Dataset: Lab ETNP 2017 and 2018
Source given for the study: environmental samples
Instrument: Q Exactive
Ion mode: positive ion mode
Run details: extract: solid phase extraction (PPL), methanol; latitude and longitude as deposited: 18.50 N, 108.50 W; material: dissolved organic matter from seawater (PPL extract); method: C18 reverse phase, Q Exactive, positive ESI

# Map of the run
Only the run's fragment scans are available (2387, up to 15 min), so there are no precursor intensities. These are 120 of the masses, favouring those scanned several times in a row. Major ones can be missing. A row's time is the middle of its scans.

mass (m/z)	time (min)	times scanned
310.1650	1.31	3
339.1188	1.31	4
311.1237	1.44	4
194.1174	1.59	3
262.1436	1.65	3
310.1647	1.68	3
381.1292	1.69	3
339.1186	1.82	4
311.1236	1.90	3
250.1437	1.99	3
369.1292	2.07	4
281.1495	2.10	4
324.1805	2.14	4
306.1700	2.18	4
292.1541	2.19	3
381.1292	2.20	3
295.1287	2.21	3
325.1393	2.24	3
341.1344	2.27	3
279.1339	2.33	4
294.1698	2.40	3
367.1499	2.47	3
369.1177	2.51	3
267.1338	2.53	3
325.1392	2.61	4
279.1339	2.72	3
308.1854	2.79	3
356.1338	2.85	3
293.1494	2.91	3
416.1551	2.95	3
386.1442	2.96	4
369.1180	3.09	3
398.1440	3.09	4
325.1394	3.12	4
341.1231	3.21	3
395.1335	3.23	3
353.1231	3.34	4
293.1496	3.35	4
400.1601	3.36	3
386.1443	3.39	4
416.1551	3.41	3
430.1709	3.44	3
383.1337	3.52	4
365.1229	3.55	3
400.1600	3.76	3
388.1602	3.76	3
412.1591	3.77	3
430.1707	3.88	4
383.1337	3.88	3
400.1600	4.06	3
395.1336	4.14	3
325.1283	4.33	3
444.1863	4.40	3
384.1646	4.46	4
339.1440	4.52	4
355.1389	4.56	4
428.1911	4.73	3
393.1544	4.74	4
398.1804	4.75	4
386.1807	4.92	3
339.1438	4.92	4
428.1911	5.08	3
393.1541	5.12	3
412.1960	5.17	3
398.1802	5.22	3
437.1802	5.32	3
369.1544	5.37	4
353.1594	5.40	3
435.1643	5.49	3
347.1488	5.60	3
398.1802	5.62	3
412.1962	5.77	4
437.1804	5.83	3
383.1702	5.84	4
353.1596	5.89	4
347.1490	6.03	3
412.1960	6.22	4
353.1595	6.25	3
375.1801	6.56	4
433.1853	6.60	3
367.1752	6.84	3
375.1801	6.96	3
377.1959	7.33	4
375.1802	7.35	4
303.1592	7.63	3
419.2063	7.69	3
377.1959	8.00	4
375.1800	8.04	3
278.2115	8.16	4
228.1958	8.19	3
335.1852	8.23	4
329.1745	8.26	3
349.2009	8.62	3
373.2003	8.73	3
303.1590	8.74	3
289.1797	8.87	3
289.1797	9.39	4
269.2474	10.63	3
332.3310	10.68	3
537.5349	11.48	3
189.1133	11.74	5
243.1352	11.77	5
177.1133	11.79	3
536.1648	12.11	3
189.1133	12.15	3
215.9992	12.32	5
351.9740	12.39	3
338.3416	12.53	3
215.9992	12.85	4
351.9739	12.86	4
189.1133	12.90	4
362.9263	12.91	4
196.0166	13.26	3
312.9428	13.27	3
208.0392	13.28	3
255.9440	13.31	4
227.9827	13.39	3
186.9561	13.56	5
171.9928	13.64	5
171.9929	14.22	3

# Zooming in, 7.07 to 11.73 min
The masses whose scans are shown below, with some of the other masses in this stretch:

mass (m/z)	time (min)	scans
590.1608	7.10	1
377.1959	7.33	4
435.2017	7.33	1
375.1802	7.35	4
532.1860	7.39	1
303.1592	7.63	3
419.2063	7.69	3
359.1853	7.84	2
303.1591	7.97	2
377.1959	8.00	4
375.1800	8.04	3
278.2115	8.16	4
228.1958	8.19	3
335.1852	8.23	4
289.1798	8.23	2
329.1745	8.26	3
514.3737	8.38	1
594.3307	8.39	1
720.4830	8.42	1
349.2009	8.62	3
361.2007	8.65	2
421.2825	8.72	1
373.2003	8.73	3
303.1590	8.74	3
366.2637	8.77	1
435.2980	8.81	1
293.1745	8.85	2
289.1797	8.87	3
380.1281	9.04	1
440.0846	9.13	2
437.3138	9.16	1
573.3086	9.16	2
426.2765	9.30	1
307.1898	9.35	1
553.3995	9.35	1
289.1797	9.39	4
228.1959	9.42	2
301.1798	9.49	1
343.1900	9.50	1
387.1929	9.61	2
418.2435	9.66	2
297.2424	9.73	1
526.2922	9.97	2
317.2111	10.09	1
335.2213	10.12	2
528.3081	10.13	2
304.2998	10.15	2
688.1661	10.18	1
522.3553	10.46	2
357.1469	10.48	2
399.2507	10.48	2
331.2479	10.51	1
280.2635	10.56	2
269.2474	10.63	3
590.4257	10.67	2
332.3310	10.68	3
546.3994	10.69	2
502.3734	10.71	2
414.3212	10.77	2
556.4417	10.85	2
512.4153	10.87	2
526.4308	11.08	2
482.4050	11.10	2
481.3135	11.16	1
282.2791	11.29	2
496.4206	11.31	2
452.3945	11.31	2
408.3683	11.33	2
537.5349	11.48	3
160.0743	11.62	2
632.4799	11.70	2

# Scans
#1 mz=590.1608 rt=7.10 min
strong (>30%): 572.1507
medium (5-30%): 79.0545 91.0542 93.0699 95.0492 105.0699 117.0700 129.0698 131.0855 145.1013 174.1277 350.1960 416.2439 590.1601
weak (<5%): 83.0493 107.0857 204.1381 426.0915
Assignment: Formula candidates: C26H28N3O13+ 0.41. Precursor loses H2O to 572.1507. Fragments with one fitting formula: 174.1277 C12H16N+, 145.1013 C11H13+, 131.0855 C10H11+, 129.0698 C10H9+, 117.0700 C9H9+, 105.0699 C8H9+, 95.0492 C6H7O+, 93.0699 C7H9+, 91.0542 C7H7+, 79.0545 C6H7+. Often a marker: 91.0542 (benzyl or tropylium); isomers are possible.

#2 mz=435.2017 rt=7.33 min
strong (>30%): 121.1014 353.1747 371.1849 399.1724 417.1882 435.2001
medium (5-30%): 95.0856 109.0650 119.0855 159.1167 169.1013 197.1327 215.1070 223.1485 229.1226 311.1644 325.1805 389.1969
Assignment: Tentative composition C23H31O8+.
Peaks: 435.2001 = C23H31O8+ (precursor); 389.1969 = C22H29O6+ (loss of CH2O2); 371.1849 = C22H27O5+ (loss of CH2O2 + H2O); 353.1747 = C22H25O4+; 325.1805 = C21H25O3+ (loss of C2H6O5); 311.1644 = C20H23O3+ (loss of C3H8O5); 229.1226 = C15H17O2+; 223.1485 = C17H19+; 215.1070 = C14H15O2+; 197.1327 = C15H17+; 169.1013 = C13H13+; 159.1167 = C12H15+; 121.1014 = C9H13+; 119.0855 = C9H11+; 109.0650 = C7H9O+; 95.0856 = C7H11+

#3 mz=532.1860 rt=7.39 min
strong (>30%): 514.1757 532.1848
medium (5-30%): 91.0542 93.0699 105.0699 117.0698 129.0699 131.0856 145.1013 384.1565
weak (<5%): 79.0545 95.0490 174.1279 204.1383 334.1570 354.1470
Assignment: Formula candidates: C29H32ClNNaO5+ 0.20; C25H36Cl2NO7+ 0.18. Precursor loses H2O to 514.1757. Fragments with one fitting formula: 145.1013 C11H13+, 131.0856 C10H11+, 129.0699 C10H9+, 117.0698 C9H9+, 105.0699 C8H9+, 93.0699 C7H9+, 91.0542 C7H7+. Often a marker: 91.0542 (benzyl or tropylium); isomers are possible.

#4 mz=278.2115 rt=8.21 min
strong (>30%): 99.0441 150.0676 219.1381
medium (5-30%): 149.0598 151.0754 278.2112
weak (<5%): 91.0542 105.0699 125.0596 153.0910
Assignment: Likely formula C17H28NO2 ([M]+, ion C17H28NO2+).
Peaks: 278.2112 = C17H28NO2+ (precursor); 219.1381 = C14H19O2+ (loss of C3H9N); 151.0754 = C9H11O2+ (loss of C8H17N); 150.0676 = C9H10O2+•; 149.0598 = C9H9O2+ (loss of C8H19N); 125.0596 = C7H9O2+ (loss of C10H19N); 99.0441 = C5H7O2+ (loss of C12H21N)

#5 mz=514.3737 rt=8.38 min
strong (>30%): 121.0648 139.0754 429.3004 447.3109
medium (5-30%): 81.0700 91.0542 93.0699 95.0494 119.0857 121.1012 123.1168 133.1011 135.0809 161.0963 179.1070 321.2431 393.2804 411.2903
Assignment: Likely formula C28H48O7 ([M+NH4]+, ion C28H52NO7+).
Peaks: 447.3109 = C27H43O5+; 429.3004 = C27H41O4+; 411.2903 = C27H39O3+; 321.2431 = C20H33O3+ (loss of C8H19NO4); 179.1070 = C11H15O2+; 161.0963 = C11H13O+; 139.0754 = C8H11O2+; 135.0809 = C9H11O+; 133.1011 = C10H13+; 123.1168 = C9H15+; 121.1012 = C9H13+; 121.0648 = C8H9O+; 119.0857 = C9H11+; 95.0494 = C6H7O+; 93.0699 = C7H9+; 91.0542 = C7H7+; 81.0700 = C6H9+

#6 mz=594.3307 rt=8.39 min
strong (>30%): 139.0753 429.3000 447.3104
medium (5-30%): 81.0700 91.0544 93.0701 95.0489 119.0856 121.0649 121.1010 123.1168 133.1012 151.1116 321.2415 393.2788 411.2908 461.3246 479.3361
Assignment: Fragments with one fitting formula: 151.1116 C10H15O+, 133.1012 C10H13+, 123.1168 C9H15+, 121.1010 C9H13+, 121.0649 C8H9O+, 119.0856 C9H11+, 95.0489 C6H7O+, 93.0701 C7H9+, 91.0544 C7H7+, 81.0700 C6H9+.

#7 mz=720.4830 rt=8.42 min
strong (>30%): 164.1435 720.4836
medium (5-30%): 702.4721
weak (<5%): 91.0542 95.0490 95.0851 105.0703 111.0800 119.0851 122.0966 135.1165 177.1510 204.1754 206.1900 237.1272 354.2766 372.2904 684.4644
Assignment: Likely formula C44H65NO7 ([M+H]+, ion C44H66NO7+). Class: Azepines.
Peaks: 720.4836 = C44H66NO7+ (precursor); 702.4721 = C44H64NO6+ (loss of H2O); 684.4644 = C44H62NO5+ (loss of 2 H2O); 372.2904 = C24H38NO2+; 237.1272 = C17H17O+; 206.1900 = C14H24N+; 204.1754 = C14H22N+; 164.1435 = C11H18N+; 135.1165 = C10H15+; 122.0966 = C8H12N+; 119.0851 = C9H11+; 111.0800 = C7H11O+; 105.0703 = C8H9+; 95.0851 = C7H11+; 95.0490 = C6H7O+; 91.0542 = C7H7+
Candidates for C44H65NO7 [M+H]+, with the chance of each: C=C1CCCC2=NCC(C)C(C)CC23CCC(C2(C)C=C(C)C(=O)O2)=C(C)C3C=C(C)C(O)CC2OC3(CCC4(OC(CCC4(C)O)C1)O3)CC2C (48%); not listed (52%)

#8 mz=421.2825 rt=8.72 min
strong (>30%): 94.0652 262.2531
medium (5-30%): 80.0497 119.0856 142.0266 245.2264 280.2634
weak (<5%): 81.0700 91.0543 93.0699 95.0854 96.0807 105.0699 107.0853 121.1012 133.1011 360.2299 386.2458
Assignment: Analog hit: Sphingosyl PE (d18:1) | CCCCCCCCCCCCCC=CC(O)C(N)COP(=O)([O-])OCC[NH3+] | [M+H]+ | delta -2.0157 | -H2. Ion C20H42N2O5P+, neutral C20H41N2O5P. Treat the relationship as a lead only.
Peaks: 386.2458 = C20H37NO4P+ (loss of H2O + NH3); 360.2299 = C18H35NO4P+ (loss of C2H7NO); 280.2634 = C18H34NO+ (loss of C2H8NO4P); 262.2531 = C18H32N+; 245.2264 = C18H29+; 142.0266 = C2H9NO4P+; 133.1011 = C10H13+; 121.1012 = C9H13+; 119.0856 = C9H11+; 107.0853 = C8H11+; 105.0699 = C8H9+; 96.0807 = C6H10N+; 95.0854 = C7H11+; 94.0652 = C6H8N+; 93.0699 = C7H9+; 91.0543 = C7H7+; 81.0700 = C6H9+; 80.0497 = C5H6N+

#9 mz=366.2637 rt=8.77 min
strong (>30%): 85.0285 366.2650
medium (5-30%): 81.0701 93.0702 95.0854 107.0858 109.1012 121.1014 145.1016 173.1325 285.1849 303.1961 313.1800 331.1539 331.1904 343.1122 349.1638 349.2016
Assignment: Ion formula C21H36NO4+; adduct and structure open.
Peaks: 366.2650 = C21H36NO4+ (precursor); 303.1961 = C19H27O3+; 285.1849 = C19H25O2+; 173.1325 = C13H17+ (loss of C8H19NO4); 145.1016 = C11H13+; 121.1014 = C9H13+; 109.1012 = C8H13+; 107.0858 = C8H11+; 95.0854 = C7H11+; 93.0702 = C7H9+; 85.0285 = C4H5O2+; 81.0701 = C6H9+

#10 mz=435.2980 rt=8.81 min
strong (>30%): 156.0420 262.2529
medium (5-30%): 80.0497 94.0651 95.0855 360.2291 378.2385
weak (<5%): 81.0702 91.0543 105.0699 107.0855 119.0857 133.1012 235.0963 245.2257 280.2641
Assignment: Fragments with one fitting formula: 95.0855 C7H11+, 94.0651 C6H8N+, 80.0497 C5H6N+.

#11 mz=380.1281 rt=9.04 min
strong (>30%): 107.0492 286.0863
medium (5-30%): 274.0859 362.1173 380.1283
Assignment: Likely formula C25H17NO3 ([M+H]+, ion C25H18NO3+).
Peaks: 380.1283 = C25H18NO3+ (precursor); 362.1173 = C25H16NO2+ (loss of H2O); 286.0863 = C19H12NO2+ (loss of C6H6O); 274.0859 = C18H12NO2+ (loss of C7H6O); 107.0492 = C7H7O+

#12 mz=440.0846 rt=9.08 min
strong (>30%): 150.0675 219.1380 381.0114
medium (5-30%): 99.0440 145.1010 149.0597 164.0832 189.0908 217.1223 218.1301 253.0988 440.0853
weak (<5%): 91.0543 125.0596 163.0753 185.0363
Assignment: Formula candidates: C15H22NO12S+ 0.12. Precursor loses C3H9N to 381.0114. Fragments with one fitting formula: 145.1010 C11H13+, 99.0440 C5H7O2+.

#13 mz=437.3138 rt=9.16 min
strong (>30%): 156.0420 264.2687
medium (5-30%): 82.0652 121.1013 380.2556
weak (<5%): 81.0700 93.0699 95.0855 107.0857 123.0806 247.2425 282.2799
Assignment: Tentative composition C21H46N2O5P+.
Peaks: 380.2556 = C18H39NO5P+ (loss of C3H7N); 264.2687 = C18H34N+; 156.0420 = C3H11NO4P+; 121.1013 = C9H13+; 107.0857 = C8H11+; 95.0855 = C7H11+; 93.0699 = C7H9+; 82.0652 = C5H8N+
Candidates for C21H42NO5P [M+NH4]+, with the chance of each: CCCCCCCCC=CCCCCCCCC(=O)NCCC(O)P(=O)(O)O (20%); not listed (80%)

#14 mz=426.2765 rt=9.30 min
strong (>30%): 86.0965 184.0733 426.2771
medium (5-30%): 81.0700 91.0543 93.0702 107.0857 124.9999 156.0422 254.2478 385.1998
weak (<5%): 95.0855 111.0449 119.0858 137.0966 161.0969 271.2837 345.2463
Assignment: Tentative composition C23H41NO4P+.
Peaks: 426.2771 = C23H41NO4P+ (precursor); 254.2478 = C16H32NO+ (loss of C7H9O3P); 184.0733 = C5H15NO4P+; 161.0969 = C11H13O+; 156.0422 = C3H11NO4P+; 124.9999 = C2H6O4P+; 119.0858 = C9H11+; 107.0857 = C8H11+; 93.0702 = C7H9+; 91.0543 = C7H7+; 86.0965 = C5H12N+; 81.0700 = C6H9+

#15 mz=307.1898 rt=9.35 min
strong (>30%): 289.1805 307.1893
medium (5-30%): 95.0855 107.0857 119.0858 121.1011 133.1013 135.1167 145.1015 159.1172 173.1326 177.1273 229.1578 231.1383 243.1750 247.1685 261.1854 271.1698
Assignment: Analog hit: 12,15-dihydroxy-7-methyl-8-oxabicyclo[11.3.0]hexadeca-2,10-dien-9-one | CC1CCCC=CC2CC(O)CC2C(O)C=CC(=O)O1 | [M+H-H2O]+ | delta +44.0262 | +C2H4O. That gives C18H27O4+. The link is tentative.
Peaks: 307.1893 = C18H27O4+ (precursor); 289.1805 = C18H25O3+ (loss of H2O); 271.1698 = C18H23O2+ (loss of 2 H2O); 261.1854 = C17H25O2+ (loss of CH2O2); 247.1685 = C16H23O2+ (loss of C2H4O2); 243.1750 = C17H23O+ (loss of CH2O2 + H2O); 229.1578 = C16H21O+ (loss of C2H6O3); 177.1273 = C12H17O+ (loss of C6H10O3); 173.1326 = C13H17+ (loss of C5H10O4); 159.1172 = C12H15+ (loss of C6H12O4); 145.1015 = C11H13+ (loss of C7H14O4); 135.1167 = C10H15+ (loss of C8H12O4); 133.1013 = C10H13+ (loss of C8H14O4); 121.1011 = C9H13+ (loss of C9H14O4); 119.0858 = C9H11+ (loss of C9H16O4); 107.0857 = C8H11+; 95.0855 = C7H11+

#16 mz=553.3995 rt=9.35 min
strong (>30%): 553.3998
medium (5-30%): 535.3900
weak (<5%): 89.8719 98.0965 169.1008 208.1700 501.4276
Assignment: Ion formula C34H53N2O4+; adduct and structure open.
Peaks: 553.3998 = C34H53N2O4+ (precursor); 535.3900 = C34H51N2O3+ (loss of H2O); 208.1700 = C13H22NO+; 169.1008 = C13H13+; 98.0965 = C6H12N+
Candidates for C34H52N2O4 [M+H]+, with the chance of each: CCCCCCOc1ccc(C(CCCCCCCCC(=NO)c2ccc(OCCCCCC)cc2)=NO)cc1 (26%); CCCCCCCc1ccc(O)c(C(CCCCCCC(=NO)c2cc(CCCCCCC)ccc2O)=NO)c1 (3%); not listed (71%)

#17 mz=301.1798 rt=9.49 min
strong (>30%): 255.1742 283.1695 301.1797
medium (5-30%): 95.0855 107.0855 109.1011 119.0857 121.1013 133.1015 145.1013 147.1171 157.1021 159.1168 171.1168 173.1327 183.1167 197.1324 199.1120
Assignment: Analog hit: a known compound | CC1=C2CCC(C)C3(COC(c4ccoc4)C3=O)C2CC(=O)C1 | [M+H]+ | delta -13.9793 | +H2 -O. So [M+H]+ of C19H24O3. Treat the relationship as a lead only.
Peaks: 301.1797 = C19H25O3+ (precursor); 283.1695 = C19H23O2+ (loss of H2O); 255.1742 = C18H23O+ (loss of CH2O2); 199.1120 = C14H15O+ (loss of C5H10O2); 197.1324 = C15H17+ (loss of C4H8O3); 183.1167 = C14H15+ (loss of C5H10O3); 173.1327 = C13H17+ (loss of C6H8O3); 171.1168 = C13H15+ (loss of C6H10O3); 159.1168 = C12H15+ (loss of C7H10O3); 157.1021 = C12H13+ (loss of C7H12O3); 147.1171 = C11H15+ (loss of C8H10O3); 145.1013 = C11H13+ (loss of C8H12O3); 133.1015 = C10H13+ (loss of C9H12O3); 121.1013 = C9H13+ (loss of C10H12O3); 119.0857 = C9H11+ (loss of C10H14O3); 109.1011 = C8H13+ (loss of C11H12O3); 107.0855 = C8H11+ (loss of C11H14O3); 95.0855 = C7H11+

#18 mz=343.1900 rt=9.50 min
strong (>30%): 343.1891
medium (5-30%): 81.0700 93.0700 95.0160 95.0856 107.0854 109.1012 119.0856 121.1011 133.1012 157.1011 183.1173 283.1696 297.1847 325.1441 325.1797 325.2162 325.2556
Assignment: Ion formula C21H27O4+; adduct and structure open.
Peaks: 343.1891 = C21H27O4+ (precursor); 325.1797 = C21H25O3+ (loss of H2O); 297.1847 = C20H25O2+ (loss of CH2O2); 283.1696 = C19H23O2+ (loss of C2H4O2); 183.1173 = C14H15+ (loss of C7H12O4); 157.1011 = C12H13+ (loss of C9H14O4); 133.1012 = C10H13+; 121.1011 = C9H13+; 119.0856 = C9H11+; 109.1012 = C8H13+; 107.0854 = C8H11+; 95.0856 = C7H11+; 93.0700 = C7H9+; 81.0700 = C6H9+

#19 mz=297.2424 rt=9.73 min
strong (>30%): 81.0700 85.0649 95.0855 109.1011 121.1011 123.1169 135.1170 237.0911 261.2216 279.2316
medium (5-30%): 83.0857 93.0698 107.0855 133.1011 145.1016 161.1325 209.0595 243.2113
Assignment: Ion formula C18H33O3+; adduct and structure open.
Peaks: 279.2316 = C18H31O2+ (loss of H2O); 261.2216 = C18H29O+ (loss of 2 H2O); 243.2113 = C18H27+ (loss of 3 H2O); 161.1325 = C12H17+; 145.1016 = C11H13+; 135.1170 = C10H15+ (loss of C8H18O3); 133.1011 = C10H13+; 123.1169 = C9H15+ (loss of C9H18O3); 121.1011 = C9H13+ (loss of C9H20O3); 109.1011 = C8H13+ (loss of C10H20O3); 107.0855 = C8H11+ (loss of C10H22O3); 95.0855 = C7H11+; 93.0698 = C7H9+; 85.0649 = C5H9O+; 83.0857 = C6H11+; 81.0700 = C6H9+

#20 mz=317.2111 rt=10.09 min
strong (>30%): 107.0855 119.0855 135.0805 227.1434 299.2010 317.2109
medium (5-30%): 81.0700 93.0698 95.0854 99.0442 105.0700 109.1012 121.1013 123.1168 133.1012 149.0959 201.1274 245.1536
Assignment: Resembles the [M+H]+ spectrum of 5-(1,2,4a,5-tetramethyl-7-oxo-3,4,8,8a-tetrahydro-2H-naphthalen-1-yl)-3-methylpentanoic acid (CC1=CC(=O)CC2C1(C)CCC(C)C2(C)CCC(C)CC(=O)O, m/z 321.2424); the precursor differs by -H4. That gives C20H28O3 ([M+H]+). The scaffold is a hypothesis.
Peaks: 317.2109 = C20H29O3+ (precursor); 299.2010 = C20H27O2+ (loss of H2O); 201.1274 = C14H17O+ (loss of C6H12O2); 149.0959 = C10H13O+ (loss of C10H16O2); 135.0805 = C9H11O+ (loss of C11H18O2); 133.1012 = C10H13+ (loss of C10H16O3); 123.1168 = C9H15+ (loss of C11H14O3); 121.1013 = C9H13+ (loss of C11H16O3); 119.0855 = C9H11+ (loss of C11H18O3); 109.1012 = C8H13+; 107.0855 = C8H11+; 105.0700 = C8H9+; 95.0854 = C7H11+; 93.0698 = C7H9+; 81.0700 = C6H9+

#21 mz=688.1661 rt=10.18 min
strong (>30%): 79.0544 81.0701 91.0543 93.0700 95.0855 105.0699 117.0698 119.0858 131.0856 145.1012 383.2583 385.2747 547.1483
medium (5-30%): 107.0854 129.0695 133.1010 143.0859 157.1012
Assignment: Precursor loses C2H8NO4P to 547.1483. Fragments with one fitting formula: 157.1012 C12H13+, 145.1012 C11H13+, 143.0859 C11H11+, 133.1010 C10H13+, 131.0856 C10H11+, 129.0695 C10H9+, 119.0858 C9H11+, 117.0698 C9H9+, 107.0854 C8H11+, 105.0699 C8H9+, 95.0855 C7H11+, 93.0700 C7H9+, 91.0543 C7H7+, 81.0701 C6H9+, 79.0544 C6H7+. Often a marker: 91.0543 (benzyl or tropylium); isomers are possible.

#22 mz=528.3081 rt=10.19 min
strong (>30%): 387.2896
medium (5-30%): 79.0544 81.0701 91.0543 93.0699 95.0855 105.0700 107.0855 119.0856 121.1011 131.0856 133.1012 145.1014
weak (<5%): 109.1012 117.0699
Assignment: lysophosphatidylethanolamine; LPE 22:5; C27H46NO7P; [M+H]+. The chain is known only by its carbons and double bonds.
Peaks: 387.2896 = C25H39O3+ (loss of C2H8NO4P); 145.1014 = C11H13+; 133.1012 = C10H13+; 131.0856 = C10H11+; 121.1011 = C9H13+; 119.0856 = C9H11+; 117.0699 = C9H9+; 107.0855 = C8H11+; 105.0700 = C8H9+; 95.0855 = C7H11+; 93.0699 = C7H9+; 91.0543 = C7H7+; 81.0701 = C6H9+; 79.0544 = C6H7+

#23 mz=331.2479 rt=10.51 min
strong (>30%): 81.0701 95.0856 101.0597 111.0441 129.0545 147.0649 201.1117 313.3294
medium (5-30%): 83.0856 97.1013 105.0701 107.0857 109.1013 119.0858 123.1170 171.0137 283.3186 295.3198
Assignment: Tentative composition C18H35O5+.
Peaks: 201.1117 = C10H17O4+ (loss of C8H18O); 147.0649 = C6H11O4+ (loss of C12H24O); 129.0545 = C6H9O3+; 123.1170 = C9H15+; 119.0858 = C9H11+; 111.0441 = C6H7O2+; 109.1013 = C8H13+; 107.0857 = C8H11+; 105.0701 = C8H9+; 101.0597 = C5H9O2+; 97.1013 = C7H13+; 95.0856 = C7H11+; 83.0856 = C6H11+; 81.0701 = C6H9+

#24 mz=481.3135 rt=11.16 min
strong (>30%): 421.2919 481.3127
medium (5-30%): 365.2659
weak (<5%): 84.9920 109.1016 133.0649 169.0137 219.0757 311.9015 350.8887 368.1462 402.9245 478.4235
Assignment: Likely formula C25H46O7 ([M+Na]+, ion C25H46NaO7+).
Peaks: 481.3127 = C25H46NaO7+ (precursor); 421.2919 = C23H42NaO5+ (loss of C2H4O2); 365.2659 = C20H38NaO4+ (loss of C5H8O3); 169.0137 = C7H5O5+; 133.0649 = C9H9O+; 109.1016 = C8H13+; 84.9920 = C3HO3+

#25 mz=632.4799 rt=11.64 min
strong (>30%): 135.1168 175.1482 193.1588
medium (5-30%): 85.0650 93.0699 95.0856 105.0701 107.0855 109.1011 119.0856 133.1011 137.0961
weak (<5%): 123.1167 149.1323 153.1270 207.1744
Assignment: Formula candidates: C38H67NO4P+ 0.27. Fragments with one fitting formula: 137.0961 C9H13O+, 135.1168 C10H15+, 133.1011 C10H13+, 119.0856 C9H11+, 109.1011 C8H13+, 107.0855 C8H11+, 105.0701 C8H9+, 95.0856 C7H11+, 93.0699 C7H9+, 85.0650 C5H9O+.

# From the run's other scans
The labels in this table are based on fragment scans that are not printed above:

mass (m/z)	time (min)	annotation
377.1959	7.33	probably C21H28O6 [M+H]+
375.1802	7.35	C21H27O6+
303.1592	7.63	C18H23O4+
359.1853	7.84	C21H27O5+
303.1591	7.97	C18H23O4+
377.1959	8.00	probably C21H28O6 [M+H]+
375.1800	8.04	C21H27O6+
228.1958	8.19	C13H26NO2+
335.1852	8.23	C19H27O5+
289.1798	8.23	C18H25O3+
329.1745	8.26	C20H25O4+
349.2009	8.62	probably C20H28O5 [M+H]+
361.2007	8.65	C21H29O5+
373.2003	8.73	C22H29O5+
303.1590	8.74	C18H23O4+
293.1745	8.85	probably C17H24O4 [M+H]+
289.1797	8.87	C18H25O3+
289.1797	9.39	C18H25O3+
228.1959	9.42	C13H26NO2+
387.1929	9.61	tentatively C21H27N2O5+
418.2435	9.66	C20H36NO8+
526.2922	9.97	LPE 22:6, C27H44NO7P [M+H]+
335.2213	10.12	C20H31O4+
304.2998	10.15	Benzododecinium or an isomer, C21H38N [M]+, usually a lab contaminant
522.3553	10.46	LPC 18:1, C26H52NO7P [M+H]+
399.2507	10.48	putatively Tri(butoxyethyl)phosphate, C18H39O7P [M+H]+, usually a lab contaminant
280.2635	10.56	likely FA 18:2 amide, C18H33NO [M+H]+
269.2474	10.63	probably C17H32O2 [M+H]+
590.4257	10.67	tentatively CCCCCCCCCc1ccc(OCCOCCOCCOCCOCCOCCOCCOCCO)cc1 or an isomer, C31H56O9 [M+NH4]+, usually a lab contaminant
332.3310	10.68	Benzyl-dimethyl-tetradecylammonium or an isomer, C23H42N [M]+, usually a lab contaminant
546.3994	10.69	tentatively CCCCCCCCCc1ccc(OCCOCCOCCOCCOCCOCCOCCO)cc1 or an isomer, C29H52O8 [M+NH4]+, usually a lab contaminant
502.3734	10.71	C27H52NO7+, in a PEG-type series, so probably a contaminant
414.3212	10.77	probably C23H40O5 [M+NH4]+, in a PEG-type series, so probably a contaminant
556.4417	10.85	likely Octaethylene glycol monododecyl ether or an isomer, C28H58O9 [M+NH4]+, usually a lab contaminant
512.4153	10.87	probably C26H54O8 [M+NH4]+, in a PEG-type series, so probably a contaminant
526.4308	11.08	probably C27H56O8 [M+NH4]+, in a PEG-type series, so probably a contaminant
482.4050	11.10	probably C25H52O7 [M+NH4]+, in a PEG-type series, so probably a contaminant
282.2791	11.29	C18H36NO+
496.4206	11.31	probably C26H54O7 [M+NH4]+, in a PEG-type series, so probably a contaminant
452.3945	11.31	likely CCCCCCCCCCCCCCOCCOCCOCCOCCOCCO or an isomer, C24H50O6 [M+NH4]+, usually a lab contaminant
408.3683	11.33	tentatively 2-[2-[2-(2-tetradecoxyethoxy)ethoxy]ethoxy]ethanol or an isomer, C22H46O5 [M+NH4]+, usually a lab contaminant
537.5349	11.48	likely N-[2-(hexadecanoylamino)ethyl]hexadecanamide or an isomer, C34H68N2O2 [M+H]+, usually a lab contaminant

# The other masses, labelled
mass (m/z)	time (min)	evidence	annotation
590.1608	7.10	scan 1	unassigned
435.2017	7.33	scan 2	tentatively C23H31O8+
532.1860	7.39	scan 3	unassigned
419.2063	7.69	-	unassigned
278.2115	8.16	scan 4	probably C17H28NO2 [M]+
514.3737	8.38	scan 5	probably C28H48O7 [M+NH4]+
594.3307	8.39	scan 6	unassigned
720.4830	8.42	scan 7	probably C44H65NO7 [M+H]+
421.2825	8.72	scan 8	probably C20H41N2O5P [M+H]+
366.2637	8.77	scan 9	C21H36NO4+
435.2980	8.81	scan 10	unassigned
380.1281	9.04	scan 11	probably C25H17NO3 [M+H]+
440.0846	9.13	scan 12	unassigned
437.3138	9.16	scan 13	tentatively C21H46N2O5P+
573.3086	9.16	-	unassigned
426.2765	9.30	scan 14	tentatively C23H41NO4P+
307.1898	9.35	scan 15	C18H27O4+
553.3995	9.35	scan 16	C34H53N2O4+
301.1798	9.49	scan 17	probably C19H24O3 [M+H]+
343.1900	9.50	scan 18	C21H27O4+
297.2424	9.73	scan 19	C18H33O3+
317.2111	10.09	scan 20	probably C20H28O3 [M+H]+
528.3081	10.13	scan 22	LPE 22:5, C27H46NO7P [M+H]+
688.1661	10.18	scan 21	unassigned
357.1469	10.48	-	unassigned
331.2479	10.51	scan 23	tentatively C18H35O5+
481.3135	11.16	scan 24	probably C25H46O7 [M+Na]+
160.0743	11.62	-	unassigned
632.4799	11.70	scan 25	unassigned